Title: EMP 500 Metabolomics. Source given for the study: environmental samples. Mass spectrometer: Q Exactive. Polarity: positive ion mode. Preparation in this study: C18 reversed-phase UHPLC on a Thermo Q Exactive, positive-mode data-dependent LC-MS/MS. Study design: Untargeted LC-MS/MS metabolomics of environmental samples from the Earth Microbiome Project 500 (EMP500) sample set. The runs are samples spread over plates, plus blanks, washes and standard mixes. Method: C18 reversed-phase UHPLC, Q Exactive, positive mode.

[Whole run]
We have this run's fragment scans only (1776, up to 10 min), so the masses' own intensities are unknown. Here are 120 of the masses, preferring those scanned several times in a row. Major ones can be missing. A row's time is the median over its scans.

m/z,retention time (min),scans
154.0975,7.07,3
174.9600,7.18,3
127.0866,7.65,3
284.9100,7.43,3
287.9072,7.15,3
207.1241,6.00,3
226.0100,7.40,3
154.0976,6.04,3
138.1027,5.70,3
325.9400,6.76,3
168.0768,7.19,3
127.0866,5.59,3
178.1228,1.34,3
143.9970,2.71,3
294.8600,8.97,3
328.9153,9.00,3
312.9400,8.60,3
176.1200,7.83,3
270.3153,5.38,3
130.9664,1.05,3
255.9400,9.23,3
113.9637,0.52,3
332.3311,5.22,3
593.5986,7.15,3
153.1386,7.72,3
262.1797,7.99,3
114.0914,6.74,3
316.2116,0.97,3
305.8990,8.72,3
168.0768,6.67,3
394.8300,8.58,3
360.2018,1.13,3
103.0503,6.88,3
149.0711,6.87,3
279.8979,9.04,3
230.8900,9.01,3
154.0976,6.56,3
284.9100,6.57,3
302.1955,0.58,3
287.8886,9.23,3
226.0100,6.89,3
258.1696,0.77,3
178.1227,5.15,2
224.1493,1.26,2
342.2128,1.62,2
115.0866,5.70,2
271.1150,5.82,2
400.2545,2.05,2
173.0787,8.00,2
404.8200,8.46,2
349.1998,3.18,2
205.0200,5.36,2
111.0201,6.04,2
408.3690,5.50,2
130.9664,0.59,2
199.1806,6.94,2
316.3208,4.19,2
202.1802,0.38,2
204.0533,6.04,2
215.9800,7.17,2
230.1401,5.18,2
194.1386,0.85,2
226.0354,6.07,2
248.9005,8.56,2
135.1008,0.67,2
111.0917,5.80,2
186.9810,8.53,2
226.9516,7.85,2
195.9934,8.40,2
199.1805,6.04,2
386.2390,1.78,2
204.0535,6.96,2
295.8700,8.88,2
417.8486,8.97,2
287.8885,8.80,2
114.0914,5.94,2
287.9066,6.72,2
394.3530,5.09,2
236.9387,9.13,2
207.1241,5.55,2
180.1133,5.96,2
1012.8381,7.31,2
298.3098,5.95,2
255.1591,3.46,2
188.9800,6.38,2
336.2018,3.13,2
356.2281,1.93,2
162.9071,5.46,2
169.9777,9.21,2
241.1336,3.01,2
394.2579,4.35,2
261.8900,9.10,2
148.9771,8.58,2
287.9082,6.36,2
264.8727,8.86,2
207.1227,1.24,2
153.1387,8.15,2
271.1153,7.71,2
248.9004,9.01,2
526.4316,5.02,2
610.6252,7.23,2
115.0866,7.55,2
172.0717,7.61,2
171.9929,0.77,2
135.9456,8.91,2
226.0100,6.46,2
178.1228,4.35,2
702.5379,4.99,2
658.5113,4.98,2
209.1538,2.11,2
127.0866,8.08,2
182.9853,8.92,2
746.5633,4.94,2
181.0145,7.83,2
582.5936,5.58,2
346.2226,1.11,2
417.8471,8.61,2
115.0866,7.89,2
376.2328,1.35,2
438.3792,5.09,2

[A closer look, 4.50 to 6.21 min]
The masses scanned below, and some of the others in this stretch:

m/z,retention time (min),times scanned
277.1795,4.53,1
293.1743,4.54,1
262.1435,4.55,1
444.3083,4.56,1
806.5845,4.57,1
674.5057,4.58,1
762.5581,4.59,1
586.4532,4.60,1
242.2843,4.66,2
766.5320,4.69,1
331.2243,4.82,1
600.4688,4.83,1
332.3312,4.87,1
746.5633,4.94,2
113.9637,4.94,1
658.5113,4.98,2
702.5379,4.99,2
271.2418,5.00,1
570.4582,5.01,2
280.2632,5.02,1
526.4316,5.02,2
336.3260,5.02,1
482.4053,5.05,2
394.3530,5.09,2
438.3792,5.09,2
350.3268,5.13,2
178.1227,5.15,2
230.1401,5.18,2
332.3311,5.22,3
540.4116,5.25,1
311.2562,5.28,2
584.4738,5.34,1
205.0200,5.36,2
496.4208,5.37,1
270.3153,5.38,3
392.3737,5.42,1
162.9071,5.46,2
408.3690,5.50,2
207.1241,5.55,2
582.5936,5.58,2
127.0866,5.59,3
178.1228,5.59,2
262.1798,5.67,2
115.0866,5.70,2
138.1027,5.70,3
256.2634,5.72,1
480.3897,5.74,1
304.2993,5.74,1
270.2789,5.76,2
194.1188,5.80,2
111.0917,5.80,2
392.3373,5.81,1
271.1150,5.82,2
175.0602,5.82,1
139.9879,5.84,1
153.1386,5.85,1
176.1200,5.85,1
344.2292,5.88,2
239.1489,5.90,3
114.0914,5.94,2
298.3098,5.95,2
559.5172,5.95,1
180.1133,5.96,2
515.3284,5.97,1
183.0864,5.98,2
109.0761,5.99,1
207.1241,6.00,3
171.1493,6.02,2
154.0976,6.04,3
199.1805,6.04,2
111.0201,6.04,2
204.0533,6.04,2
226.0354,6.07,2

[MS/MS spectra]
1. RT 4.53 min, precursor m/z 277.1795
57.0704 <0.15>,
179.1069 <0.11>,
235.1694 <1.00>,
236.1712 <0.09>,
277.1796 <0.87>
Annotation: Tentatively (2,6-ditert-butyl-4-formylphenyl) acetate, CC(=O)Oc1c(C(C)(C)C)cc(C=O)cc1C(C)(C)C or a related isomer (C17H24O3, [M+H]+).
Assigned peaks:
  277.1796 C17H25O3+ (precursor)
  235.1694 C15H23O2+ (loss of C2H2O)
  179.1069 C11H15O2+ (loss of C6H10O)
  57.0704 C4H9+
Candidates for C17H24O3 [M+H]+, with the chance of each:
  (2,6-ditert-butyl-4-formylphenyl) acetate, CC(=O)Oc1c(C(C)(C)C)cc(C=O)cc1C(C)(C)C, p=0.27
  (2,4-ditert-butyl-6-formylphenyl) acetate, CC(=O)Oc1c(C=O)cc(C(C)(C)C)cc1C(C)(C)C, p=0.05
  (3,6-ditert-butyl-2-formylphenyl) acetate, CC(=O)Oc1c(C(C)(C)C)ccc(C(C)(C)C)c1C=O, p=0.03
  CC(=O)OC=C1C=C(C(C)(C)C)C(=O)C(C(C)(C)C)=C1, p=0.03
  none of these, p=0.62

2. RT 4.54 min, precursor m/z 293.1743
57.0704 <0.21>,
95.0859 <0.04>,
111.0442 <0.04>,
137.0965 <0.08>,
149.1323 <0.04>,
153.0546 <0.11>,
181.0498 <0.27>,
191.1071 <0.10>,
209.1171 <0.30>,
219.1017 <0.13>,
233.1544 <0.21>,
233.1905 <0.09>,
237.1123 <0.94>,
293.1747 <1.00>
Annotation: Ion C17H25O4+, likely [M+H]+ of C17H24O4; structure open.
Assigned peaks:
  293.1747 C17H25O4+ (precursor)
  237.1123 C13H17O4+ (loss of C4H8)
  233.1544 C15H21O2+ (loss of C2H4O2)
  219.1017 C13H15O3+ (loss of C4H10O)
  209.1171 C12H17O3+ (loss of C5H8O)
  191.1071 C12H15O2+ (loss of C5H10O2)
  181.0498 C9H9O4+ (loss of C8H16)
  153.0546 C8H9O3+ (loss of C9H16O)
  137.0965 C9H13O+ (loss of C8H12O3)
  111.0442 C6H7O2+ (loss of C11H18O2)
  95.0859 C7H11+ (loss of C10H14O4)
  57.0704 C4H9+

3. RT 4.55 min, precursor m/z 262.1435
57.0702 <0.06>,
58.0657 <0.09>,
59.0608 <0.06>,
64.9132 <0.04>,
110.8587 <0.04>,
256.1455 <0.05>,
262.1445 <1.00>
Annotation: Tentative composition C15H20NO3+. This scan alone may not settle the call.

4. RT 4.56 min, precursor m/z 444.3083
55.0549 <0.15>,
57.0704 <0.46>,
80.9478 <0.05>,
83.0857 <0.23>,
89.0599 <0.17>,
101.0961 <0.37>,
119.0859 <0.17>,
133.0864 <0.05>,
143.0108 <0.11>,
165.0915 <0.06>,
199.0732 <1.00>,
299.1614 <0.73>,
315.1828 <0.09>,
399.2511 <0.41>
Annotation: Ion C20H47NO7P+, likely [M+NH4]+ of C20H43O7P; structure open.
Assigned peaks:
  399.2511 C18H40O7P+ (loss of C2H7N)
  299.1614 C12H28O6P+ (loss of C8H19NO)
  199.0732 C6H16O5P+
  165.0915 C10H13O2+
  143.0108 C2H8O5P+
  133.0864 C6H13O3+
  119.0859 C9H11+
  101.0961 C6H13O+
  89.0599 C4H9O2+
  83.0857 C6H11+
  57.0704 C4H9+
  55.0549 C4H7+

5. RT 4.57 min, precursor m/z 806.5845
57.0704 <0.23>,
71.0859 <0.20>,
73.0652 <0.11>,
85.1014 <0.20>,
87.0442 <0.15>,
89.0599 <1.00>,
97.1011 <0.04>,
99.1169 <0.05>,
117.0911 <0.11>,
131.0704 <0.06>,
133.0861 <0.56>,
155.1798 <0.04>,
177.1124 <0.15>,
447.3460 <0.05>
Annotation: Tentatively CCCCCCCCCCCOCCOCCOCCOCCOCCOCCOCCOCCOCCOCCOCCOCCOCCOCCO or a related isomer (C39H80O15, [M+NH4]+).
Assigned peaks:
  177.1124 C8H17O4+
  133.0861 C6H13O3+
  131.0704 C6H11O3+
  117.0911 C6H13O2+
  99.1169 C7H15+
  97.1011 C7H13+
  89.0599 C4H9O2+
  87.0442 C4H7O2+
  85.1014 C6H13+
  73.0652 C4H9O+
  71.0859 C5H11+
  57.0704 C4H9+
Candidates for C39H80O15 [M+NH4]+, with the chance of each:
  CCCCCCCCCCCOCCOCCOCCOCCOCCOCCOCCOCCOCCOCCOCCOCCOCCOCCO, p=0.38
  none of these, p=0.62

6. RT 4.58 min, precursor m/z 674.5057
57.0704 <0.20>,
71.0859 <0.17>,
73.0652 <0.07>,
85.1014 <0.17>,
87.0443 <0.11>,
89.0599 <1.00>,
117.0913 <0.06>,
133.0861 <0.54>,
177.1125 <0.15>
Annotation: Tentatively CCCCCCCCCCCOCCOCCOCCOCCOCCOCCOCCOCCOCCOCCOCCO or a related isomer (C33H68O12, [M+NH4]+). Likely class: Organooxygen compounds.
Assigned peaks:
  177.1125 C8H17O4+
  133.0861 C6H13O3+
  117.0913 C6H13O2+
  89.0599 C4H9O2+
  87.0443 C4H7O2+
  85.1014 C6H13+
  73.0652 C4H9O+
  71.0859 C5H11+
  57.0704 C4H9+

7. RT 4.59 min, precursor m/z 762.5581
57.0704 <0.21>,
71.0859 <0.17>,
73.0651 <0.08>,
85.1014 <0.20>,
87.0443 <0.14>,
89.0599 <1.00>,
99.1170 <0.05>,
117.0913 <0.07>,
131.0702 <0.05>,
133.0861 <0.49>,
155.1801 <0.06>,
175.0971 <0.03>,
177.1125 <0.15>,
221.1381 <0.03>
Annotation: Ion C37H80NO14+, likely [M+NH4]+ of C37H76O14; structure open.
Assigned peaks:
  177.1125 C8H17O4+
  155.1801 C11H23+
  133.0861 C6H13O3+
  131.0702 C6H11O3+
  117.0913 C6H13O2+
  99.1170 C7H15+
  89.0599 C4H9O2+
  87.0443 C4H7O2+
  85.1014 C6H13+
  73.0651 C4H9O+
  71.0859 C5H11+
  57.0704 C4H9+
Candidates for C37H76O14 [M+NH4]+, with the chance of each:
  CCCCCCCCCCCOCCOCCOCCOCCOCCOCCOCCOCCOCCOCCOCCOCCOCCO, p=0.46
  none of these, p=0.54

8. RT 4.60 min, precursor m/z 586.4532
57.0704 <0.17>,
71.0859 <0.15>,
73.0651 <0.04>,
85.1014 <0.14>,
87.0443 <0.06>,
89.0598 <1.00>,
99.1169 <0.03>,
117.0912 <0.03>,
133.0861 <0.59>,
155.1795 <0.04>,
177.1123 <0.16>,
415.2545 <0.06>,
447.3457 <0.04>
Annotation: Tentatively CCCCCCCCCCCOCCOCCOCCOCCOCCOCCOCCOCCOCCO or a related isomer (C29H60O10, [M+NH4]+).
Assigned peaks:
  415.2545 C18H39O10+ (loss of C11H25N)
  177.1123 C8H17O4+
  133.0861 C6H13O3+
  89.0598 C4H9O2+
  87.0443 C4H7O2+
  85.1014 C6H13+
  71.0859 C5H11+
  57.0704 C4H9+

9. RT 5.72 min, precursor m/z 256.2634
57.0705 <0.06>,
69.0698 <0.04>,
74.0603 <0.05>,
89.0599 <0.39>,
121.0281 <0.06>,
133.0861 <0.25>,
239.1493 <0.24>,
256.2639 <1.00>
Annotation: Tentative composition C16H34NO+. This scan alone may not settle the call.

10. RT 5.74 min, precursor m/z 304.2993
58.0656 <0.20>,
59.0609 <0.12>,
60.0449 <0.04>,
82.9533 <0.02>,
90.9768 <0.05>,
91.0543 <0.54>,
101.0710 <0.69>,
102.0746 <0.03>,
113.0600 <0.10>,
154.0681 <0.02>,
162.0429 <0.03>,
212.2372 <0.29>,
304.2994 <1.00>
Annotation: [M]+ of C21H38N; probably Benzododecinium, CCCCCCCCCCCC[N+](C)(C)Cc1ccccc1 or a near isomer.
Assigned peaks:
  304.2994 C21H38N+ (precursor)
  212.2372 C14H30N+ (loss of C7H8)
  91.0543 C7H7+
  58.0656 C3H8N+

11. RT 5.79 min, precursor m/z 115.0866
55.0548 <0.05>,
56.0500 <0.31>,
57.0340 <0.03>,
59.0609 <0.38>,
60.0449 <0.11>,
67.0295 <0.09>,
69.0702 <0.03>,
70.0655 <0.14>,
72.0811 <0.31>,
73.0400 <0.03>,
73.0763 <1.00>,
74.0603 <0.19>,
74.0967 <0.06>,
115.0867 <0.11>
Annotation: Ion C5H11N2O+, likely [M+H]+ of C5H10N2O; structure open.
Assigned peaks:
  115.0867 C5H11N2O+ (precursor)
  74.0603 C3H8NO+ (loss of C2H3N)
  73.0763 C3H9N2+ (loss of C2H2O)
  72.0811 C4H10N+ (loss of HNCO)
  70.0655 C4H8N+ (loss of CH3NO)
  67.0295 C3H3N2+
  60.0449 C2H6NO+ (loss of C3H5N)
  59.0609 C2H7N2+ (loss of C3H4O)
  56.0500 C3H6N+ (loss of C2H5NO)
  55.0548 C4H7+ (loss of CH4N2O)
Candidates for C5H10N2O [M+H]+, with the chance of each:
  N-(1-aminopropylidene)acetamide, CCC(N)=NC(C)=O, p=0.06
  N-ethanimidoyl-N-methylacetamide, CC(=N)N(C)C(C)=O, p=0.05
  none of these, p=0.89

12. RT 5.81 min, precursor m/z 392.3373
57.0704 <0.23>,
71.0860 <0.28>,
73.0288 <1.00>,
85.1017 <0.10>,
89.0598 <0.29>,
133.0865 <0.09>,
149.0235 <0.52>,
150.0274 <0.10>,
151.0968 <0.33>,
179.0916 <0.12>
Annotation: Ion C21H46NO5+, likely [M+NH4]+ of C21H42O5; structure open.
Assigned peaks:
  179.0916 C7H15O5+
  151.0968 C6H15O4+
  85.1017 C6H13+
  73.0288 C3H5O2+
  71.0860 C5H11+
  57.0704 C4H9+
Candidates for C21H42O5 [M+NH4]+, with the chance of each:
  CCCCCCCCCCCCCCOCCOCCOCCOC=O (in silico), p=0.19
  none of these, p=0.81

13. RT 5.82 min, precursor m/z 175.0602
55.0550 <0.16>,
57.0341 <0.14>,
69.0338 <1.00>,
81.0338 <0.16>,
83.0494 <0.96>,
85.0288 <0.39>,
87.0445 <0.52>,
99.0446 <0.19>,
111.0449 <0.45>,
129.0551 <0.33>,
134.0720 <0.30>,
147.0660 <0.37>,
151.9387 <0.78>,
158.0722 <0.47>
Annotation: Ion C7H11O5+, likely [M+H]+ of C7H10O5; structure open.
Assigned peaks:
  147.0660 C6H11O4+ (loss of CO)
  129.0551 C6H9O3+ (loss of CH2O2)
  111.0449 C6H7O2+ (loss of CH2O2 + H2O)
  99.0446 C5H7O2+ (loss of C2H4O3)
  87.0445 C4H7O2+ (loss of C3H4O3)
  85.0288 C4H5O2+ (loss of C3H6O3)
  83.0494 C5H7O+ (loss of C2H4O4)
  81.0338 C5H5O+ (loss of C2H6O4)
  69.0338 C4H5O+ (loss of C3H6O4)
  57.0341 C3H5O+ (loss of C4H6O4)
  55.0550 C4H7+ (loss of C3H4O5)
Candidates, with the chance of each:
  O=COC1COC2C(O)COC12 as [M+H]+, p=0.41
  [2-(3,4-dihydroxyoxolan-2-yl)-2-hydroxyethyl] formate, O=COCC(O)C1OCC(O)C1O as [M+H-H2O]+, p=0.06
  3,5,10,11-tetraoxatricyclo[6.2.1.02,6]undecan-7-ol, OC1C2COC(O2)C2OCOC12 as [M+H]+, p=0.06
  none of these, p=0.47

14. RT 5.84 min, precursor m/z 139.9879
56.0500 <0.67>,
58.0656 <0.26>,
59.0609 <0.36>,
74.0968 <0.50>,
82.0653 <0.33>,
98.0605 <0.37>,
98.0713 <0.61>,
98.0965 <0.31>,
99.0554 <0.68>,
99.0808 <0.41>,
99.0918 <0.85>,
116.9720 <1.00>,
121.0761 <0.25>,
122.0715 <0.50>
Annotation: Not annotated.

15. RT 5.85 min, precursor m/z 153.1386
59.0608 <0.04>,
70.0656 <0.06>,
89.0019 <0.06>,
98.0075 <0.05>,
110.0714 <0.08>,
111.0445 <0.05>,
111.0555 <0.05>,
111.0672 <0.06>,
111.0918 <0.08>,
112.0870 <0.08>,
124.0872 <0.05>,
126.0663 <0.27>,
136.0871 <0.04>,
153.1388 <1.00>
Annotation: Tentative composition C9H17N2+. This scan alone may not settle the call.

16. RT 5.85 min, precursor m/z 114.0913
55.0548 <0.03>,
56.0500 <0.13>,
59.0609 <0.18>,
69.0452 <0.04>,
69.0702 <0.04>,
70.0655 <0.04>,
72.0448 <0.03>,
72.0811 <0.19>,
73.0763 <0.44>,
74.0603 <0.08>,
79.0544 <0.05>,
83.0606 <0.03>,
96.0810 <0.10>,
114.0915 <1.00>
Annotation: Ion C6H12NO+, likely [M+H]+ of C6H11NO; structure open.

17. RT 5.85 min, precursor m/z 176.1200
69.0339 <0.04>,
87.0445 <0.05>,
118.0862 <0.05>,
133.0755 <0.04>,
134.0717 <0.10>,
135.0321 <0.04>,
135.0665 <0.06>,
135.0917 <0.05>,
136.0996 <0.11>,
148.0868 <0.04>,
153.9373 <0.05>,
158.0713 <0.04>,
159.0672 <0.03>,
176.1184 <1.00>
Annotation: Tentative composition C10H14N3+.
Assigned peaks:
  176.1184 C10H14N3+ (precursor)
  148.0868 C8H10N3+ (loss of C2H4)
  136.0996 C8H12N2+•
  135.0917 C8H11N2+ (loss of C2H3N)
  134.0717 C7H8N3+ (loss of C3H6)
  133.0755 C8H9N2+ (loss of C2H5N)

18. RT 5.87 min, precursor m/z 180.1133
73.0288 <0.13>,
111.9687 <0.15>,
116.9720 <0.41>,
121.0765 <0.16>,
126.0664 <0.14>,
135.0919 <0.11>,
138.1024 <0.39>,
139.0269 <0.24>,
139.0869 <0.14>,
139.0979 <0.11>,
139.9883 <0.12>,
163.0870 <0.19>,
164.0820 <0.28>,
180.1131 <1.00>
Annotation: Tentative composition C9H14N3O+. This scan alone may not settle the call.
Assigned peaks:
  180.1131 C9H14N3O+ (precursor)
  164.0820 C8H10N3O+ (loss of CH4)
  163.0870 C9H11N2O+ (loss of NH3)
  139.0869 C7H11N2O+ (loss of C2H3N)
  138.1024 C7H12N3+ (loss of C2H2O)
  135.0919 C8H11N2+ (loss of CH3NO)
  126.0664 C5H8N3O+ (loss of C4H6)
  121.0765 C7H9N2+ (loss of C2H5NO)

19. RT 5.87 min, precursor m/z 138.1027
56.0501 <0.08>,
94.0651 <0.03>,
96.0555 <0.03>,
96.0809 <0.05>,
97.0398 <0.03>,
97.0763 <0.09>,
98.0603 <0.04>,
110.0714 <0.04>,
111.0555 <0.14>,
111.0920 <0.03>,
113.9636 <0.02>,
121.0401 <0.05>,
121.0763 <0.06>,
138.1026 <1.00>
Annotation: Tentative composition C7H12N3+.
Assigned peaks:
  138.1026 C7H12N3+ (precursor)
  121.0763 C7H9N2+ (loss of NH3)
  111.0920 C6H11N2+ (loss of HCN)
  110.0714 C5H8N3+ (loss of C2H4)
  97.0763 C5H9N2+ (loss of C2H3N)
  96.0809 C6H10N+ (loss of CH2N2)
  96.0555 C4H6N3+ (loss of C3H6)
  94.0651 C6H8N+ (loss of CH4N2)
  56.0501 C3H6N+ (loss of C4H6N2)

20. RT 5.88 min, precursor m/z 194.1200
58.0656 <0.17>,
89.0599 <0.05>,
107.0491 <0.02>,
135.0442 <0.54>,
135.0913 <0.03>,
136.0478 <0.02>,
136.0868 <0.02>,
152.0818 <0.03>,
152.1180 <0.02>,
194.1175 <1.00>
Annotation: Ion C11H16NO2+, likely [M+H]+ of C11H15NO2; structure open.
Assigned peaks:
  194.1175 C11H16NO2+ (precursor)
  135.0442 C8H7O2+ (loss of C3H9N)
  58.0656 C3H8N+ (loss of C8H8O2)

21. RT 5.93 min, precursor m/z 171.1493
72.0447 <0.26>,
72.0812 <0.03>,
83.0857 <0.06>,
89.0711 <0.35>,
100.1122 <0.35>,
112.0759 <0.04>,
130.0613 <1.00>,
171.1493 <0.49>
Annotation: Ion C9H19N2O+, likely [M+H]+ of C9H18N2O; structure open.

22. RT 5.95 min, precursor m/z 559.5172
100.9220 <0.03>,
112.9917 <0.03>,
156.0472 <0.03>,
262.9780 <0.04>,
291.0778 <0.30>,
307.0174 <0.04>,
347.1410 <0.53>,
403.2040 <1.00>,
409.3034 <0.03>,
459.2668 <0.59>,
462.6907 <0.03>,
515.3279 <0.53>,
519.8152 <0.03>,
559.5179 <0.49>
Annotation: Composition C34H68N2NaO2+; not identified further. This ion alone may not settle the call. Some main peaks are unassigned, so the spectrum may be mixed.

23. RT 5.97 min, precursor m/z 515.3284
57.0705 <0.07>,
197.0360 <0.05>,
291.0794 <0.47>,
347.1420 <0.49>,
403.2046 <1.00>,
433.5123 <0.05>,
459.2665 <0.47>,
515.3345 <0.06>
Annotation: Ion C31H48O4P+, likely [M+H]+ of C31H47O4P; structure open.
Assigned peaks:
  515.3345 C31H48O4P+ (precursor)
  459.2665 C27H40O4P+ (loss of C4H8)
  403.2046 C23H32O4P+ (loss of C8H16)
  347.1420 C19H24O4P+ (loss of C12H24)
  291.0794 C15H16O4P+
  197.0360 C9H10O3P+
  57.0705 C4H9+

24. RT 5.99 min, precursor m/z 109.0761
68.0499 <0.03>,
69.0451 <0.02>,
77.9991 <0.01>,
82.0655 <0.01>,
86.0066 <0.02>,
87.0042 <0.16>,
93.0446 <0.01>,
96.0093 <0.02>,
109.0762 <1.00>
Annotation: Ion C6H9N2+, likely [M+H]+ of C6H8N2; structure open.

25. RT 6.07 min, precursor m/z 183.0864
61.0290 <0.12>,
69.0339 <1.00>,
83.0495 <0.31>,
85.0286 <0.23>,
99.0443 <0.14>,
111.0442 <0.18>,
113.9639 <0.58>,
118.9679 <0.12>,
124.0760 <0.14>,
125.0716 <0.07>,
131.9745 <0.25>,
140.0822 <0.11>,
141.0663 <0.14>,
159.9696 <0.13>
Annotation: Ion C6H15O6+, likely [M+H]+ of C6H14O6; structure open.
Assigned peaks:
  111.0442 C6H7O2+
  99.0443 C5H7O2+
  85.0286 C4H5O2+
  83.0495 C5H7O+
  69.0339 C4H5O+
  61.0290 C2H5O2+ (loss of C4H10O4)
Candidates for C6H14O6 [M+H]+, with the chance of each:
  Mannitol, OCC(O)C(O)C(O)C(O)CO, p=0.47
  none of these, p=0.53

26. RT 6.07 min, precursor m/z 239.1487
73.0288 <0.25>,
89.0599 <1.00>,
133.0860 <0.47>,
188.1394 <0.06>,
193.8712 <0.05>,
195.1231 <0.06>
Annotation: [M+H]+ of C10H22O6, probably pentaethylene glycol, OCCOCCOCCOCCOCCO.
Assigned peaks:
  195.1231 C8H19O5+ (loss of C2H4O)
  133.0860 C6H13O3+ from *CCOCCOCCO
  89.0599 C4H9O2+ from *CCOCCO
  73.0288 C3H5O2+
Candidates for C10H22O6 [M+H]+, with the chance of each:
  pentaethylene glycol, OCCOCCOCCOCCOCCO, p=0.87
  none of these, p=0.13

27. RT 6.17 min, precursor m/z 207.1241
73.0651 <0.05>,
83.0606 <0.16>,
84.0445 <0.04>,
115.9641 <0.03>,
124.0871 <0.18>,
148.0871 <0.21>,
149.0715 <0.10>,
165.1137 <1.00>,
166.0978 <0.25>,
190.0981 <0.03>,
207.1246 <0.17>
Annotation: Ion C10H15N4O+, likely [M+H]+ of C10H14N4O; structure open.
Assigned peaks:
  207.1246 C10H15N4O+ (precursor)
  166.0978 C8H12N3O+ (loss of C2H3N)
  165.1137 C8H13N4+ (loss of C2H2O)
  149.0715 C8H9N2O+ (loss of C2H6N2)
  148.0871 C8H10N3+ (loss of C2H5NO)
  124.0871 C6H10N3+ (loss of C4H5NO)
  83.0606 C4H7N2+ (loss of C6H8N2O)
  73.0651 C4H9O+ (loss of C6H6N4)

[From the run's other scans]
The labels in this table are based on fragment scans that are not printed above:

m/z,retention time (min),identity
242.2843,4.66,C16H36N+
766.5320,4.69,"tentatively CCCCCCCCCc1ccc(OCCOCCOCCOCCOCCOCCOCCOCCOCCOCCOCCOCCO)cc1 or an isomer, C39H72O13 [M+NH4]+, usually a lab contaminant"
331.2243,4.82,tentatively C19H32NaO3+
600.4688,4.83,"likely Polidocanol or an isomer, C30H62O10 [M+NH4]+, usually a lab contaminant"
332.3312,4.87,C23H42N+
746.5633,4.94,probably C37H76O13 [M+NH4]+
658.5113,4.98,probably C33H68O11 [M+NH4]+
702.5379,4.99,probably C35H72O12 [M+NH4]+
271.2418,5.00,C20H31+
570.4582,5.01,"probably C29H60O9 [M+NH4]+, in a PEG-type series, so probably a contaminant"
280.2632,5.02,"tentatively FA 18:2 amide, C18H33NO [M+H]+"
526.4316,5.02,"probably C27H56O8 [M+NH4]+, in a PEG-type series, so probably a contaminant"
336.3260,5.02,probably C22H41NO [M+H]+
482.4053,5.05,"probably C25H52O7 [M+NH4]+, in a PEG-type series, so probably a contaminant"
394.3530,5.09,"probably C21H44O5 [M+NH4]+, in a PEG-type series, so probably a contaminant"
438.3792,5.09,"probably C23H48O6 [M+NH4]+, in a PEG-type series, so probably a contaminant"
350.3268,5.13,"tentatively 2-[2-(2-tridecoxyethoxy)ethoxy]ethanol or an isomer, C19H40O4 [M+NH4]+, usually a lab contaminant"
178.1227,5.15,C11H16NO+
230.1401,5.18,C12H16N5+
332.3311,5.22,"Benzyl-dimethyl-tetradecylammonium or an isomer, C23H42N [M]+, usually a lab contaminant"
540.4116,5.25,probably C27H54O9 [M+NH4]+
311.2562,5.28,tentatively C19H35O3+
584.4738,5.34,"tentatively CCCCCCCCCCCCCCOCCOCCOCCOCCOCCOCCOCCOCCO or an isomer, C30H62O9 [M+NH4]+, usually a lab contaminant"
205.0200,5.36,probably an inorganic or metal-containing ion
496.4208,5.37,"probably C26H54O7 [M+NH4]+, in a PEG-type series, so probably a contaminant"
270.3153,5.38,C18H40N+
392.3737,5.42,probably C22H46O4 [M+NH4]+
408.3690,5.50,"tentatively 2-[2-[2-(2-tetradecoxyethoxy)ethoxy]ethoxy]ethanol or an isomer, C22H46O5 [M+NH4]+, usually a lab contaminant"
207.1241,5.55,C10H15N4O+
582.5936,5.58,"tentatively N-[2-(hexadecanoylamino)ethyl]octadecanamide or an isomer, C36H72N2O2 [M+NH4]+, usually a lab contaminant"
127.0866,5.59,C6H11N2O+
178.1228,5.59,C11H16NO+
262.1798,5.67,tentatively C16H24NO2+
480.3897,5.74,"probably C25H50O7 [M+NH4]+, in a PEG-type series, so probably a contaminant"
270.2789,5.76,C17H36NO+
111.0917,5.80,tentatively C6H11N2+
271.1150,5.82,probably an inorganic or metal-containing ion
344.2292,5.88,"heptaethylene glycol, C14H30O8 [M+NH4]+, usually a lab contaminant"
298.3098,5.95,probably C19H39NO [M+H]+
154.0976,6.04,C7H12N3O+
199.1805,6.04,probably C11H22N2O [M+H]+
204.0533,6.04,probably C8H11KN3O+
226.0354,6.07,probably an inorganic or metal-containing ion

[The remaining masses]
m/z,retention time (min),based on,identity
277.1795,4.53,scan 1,"tentatively (2,6-ditert-butyl-4-formylphenyl) acetate or an isomer, C17H24O3 [M+H]+, usually a lab contaminant"
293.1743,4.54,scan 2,probably C17H24O4 [M+H]+
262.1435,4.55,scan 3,tentatively C15H20NO3+
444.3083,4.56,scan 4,probably C20H43O7P [M+NH4]+
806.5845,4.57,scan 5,"tentatively CCCCCCCCCCCOCCOCCOCCOCCOCCOCCOCCOCCOCCOCCOCCOCCOCCOCCO or an isomer, C39H80O15 [M+NH4]+, usually a lab contaminant"
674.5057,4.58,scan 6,"tentatively CCCCCCCCCCCOCCOCCOCCOCCOCCOCCOCCOCCOCCOCCOCCO or an isomer, C33H68O12 [M+NH4]+, usually a lab contaminant"
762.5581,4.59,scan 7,"probably C37H76O14 [M+NH4]+, in a PEG-type series, so probably a contaminant"
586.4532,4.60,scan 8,"tentatively CCCCCCCCCCCOCCOCCOCCOCCOCCOCCOCCOCCOCCO or an isomer, C29H60O10 [M+NH4]+, usually a lab contaminant"
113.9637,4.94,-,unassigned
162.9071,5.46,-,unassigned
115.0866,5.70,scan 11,probably C5H10N2O [M+H]+
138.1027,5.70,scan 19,tentatively C7H12N3+
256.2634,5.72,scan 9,tentatively C16H34NO+
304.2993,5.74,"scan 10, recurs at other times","likely Benzododecinium or an isomer, C21H38N [M]+, usually a lab contaminant (perhaps background, or a peak's tail)"
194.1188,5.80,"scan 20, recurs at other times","probably C11H15NO2 [M+H]+ (perhaps background, or a peak's tail)"
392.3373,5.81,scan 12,"probably C21H42O5 [M+NH4]+, in a PEG-type series, so probably a contaminant"
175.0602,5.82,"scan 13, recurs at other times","probably C7H10O5 [M+H]+ (perhaps background, or a peak's tail)"
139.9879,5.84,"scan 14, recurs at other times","unassigned (perhaps background, or a peak's tail)"
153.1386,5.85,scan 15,tentatively C9H17N2+
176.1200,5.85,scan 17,tentatively C10H14N3+
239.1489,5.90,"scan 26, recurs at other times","likely pentaethylene glycol, C10H22O6 [M+H]+, usually a lab contaminant (perhaps background, or a peak's tail)"
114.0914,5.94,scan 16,probably C6H11NO [M+H]+
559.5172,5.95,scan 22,probably C34H68N2NaO2+ (the spectrum may be mixed)
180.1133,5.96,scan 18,tentatively C9H14N3O+
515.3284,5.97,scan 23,probably C31H47O4P [M+H]+
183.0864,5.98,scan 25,probably C6H14O6 [M+H]+
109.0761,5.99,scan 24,probably C6H8N2 [M+H]+
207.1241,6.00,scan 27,probably C10H14N4O [M+H]+
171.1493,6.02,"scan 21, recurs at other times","probably C9H18N2O [M+H]+ (perhaps background, or a peak's tail)"
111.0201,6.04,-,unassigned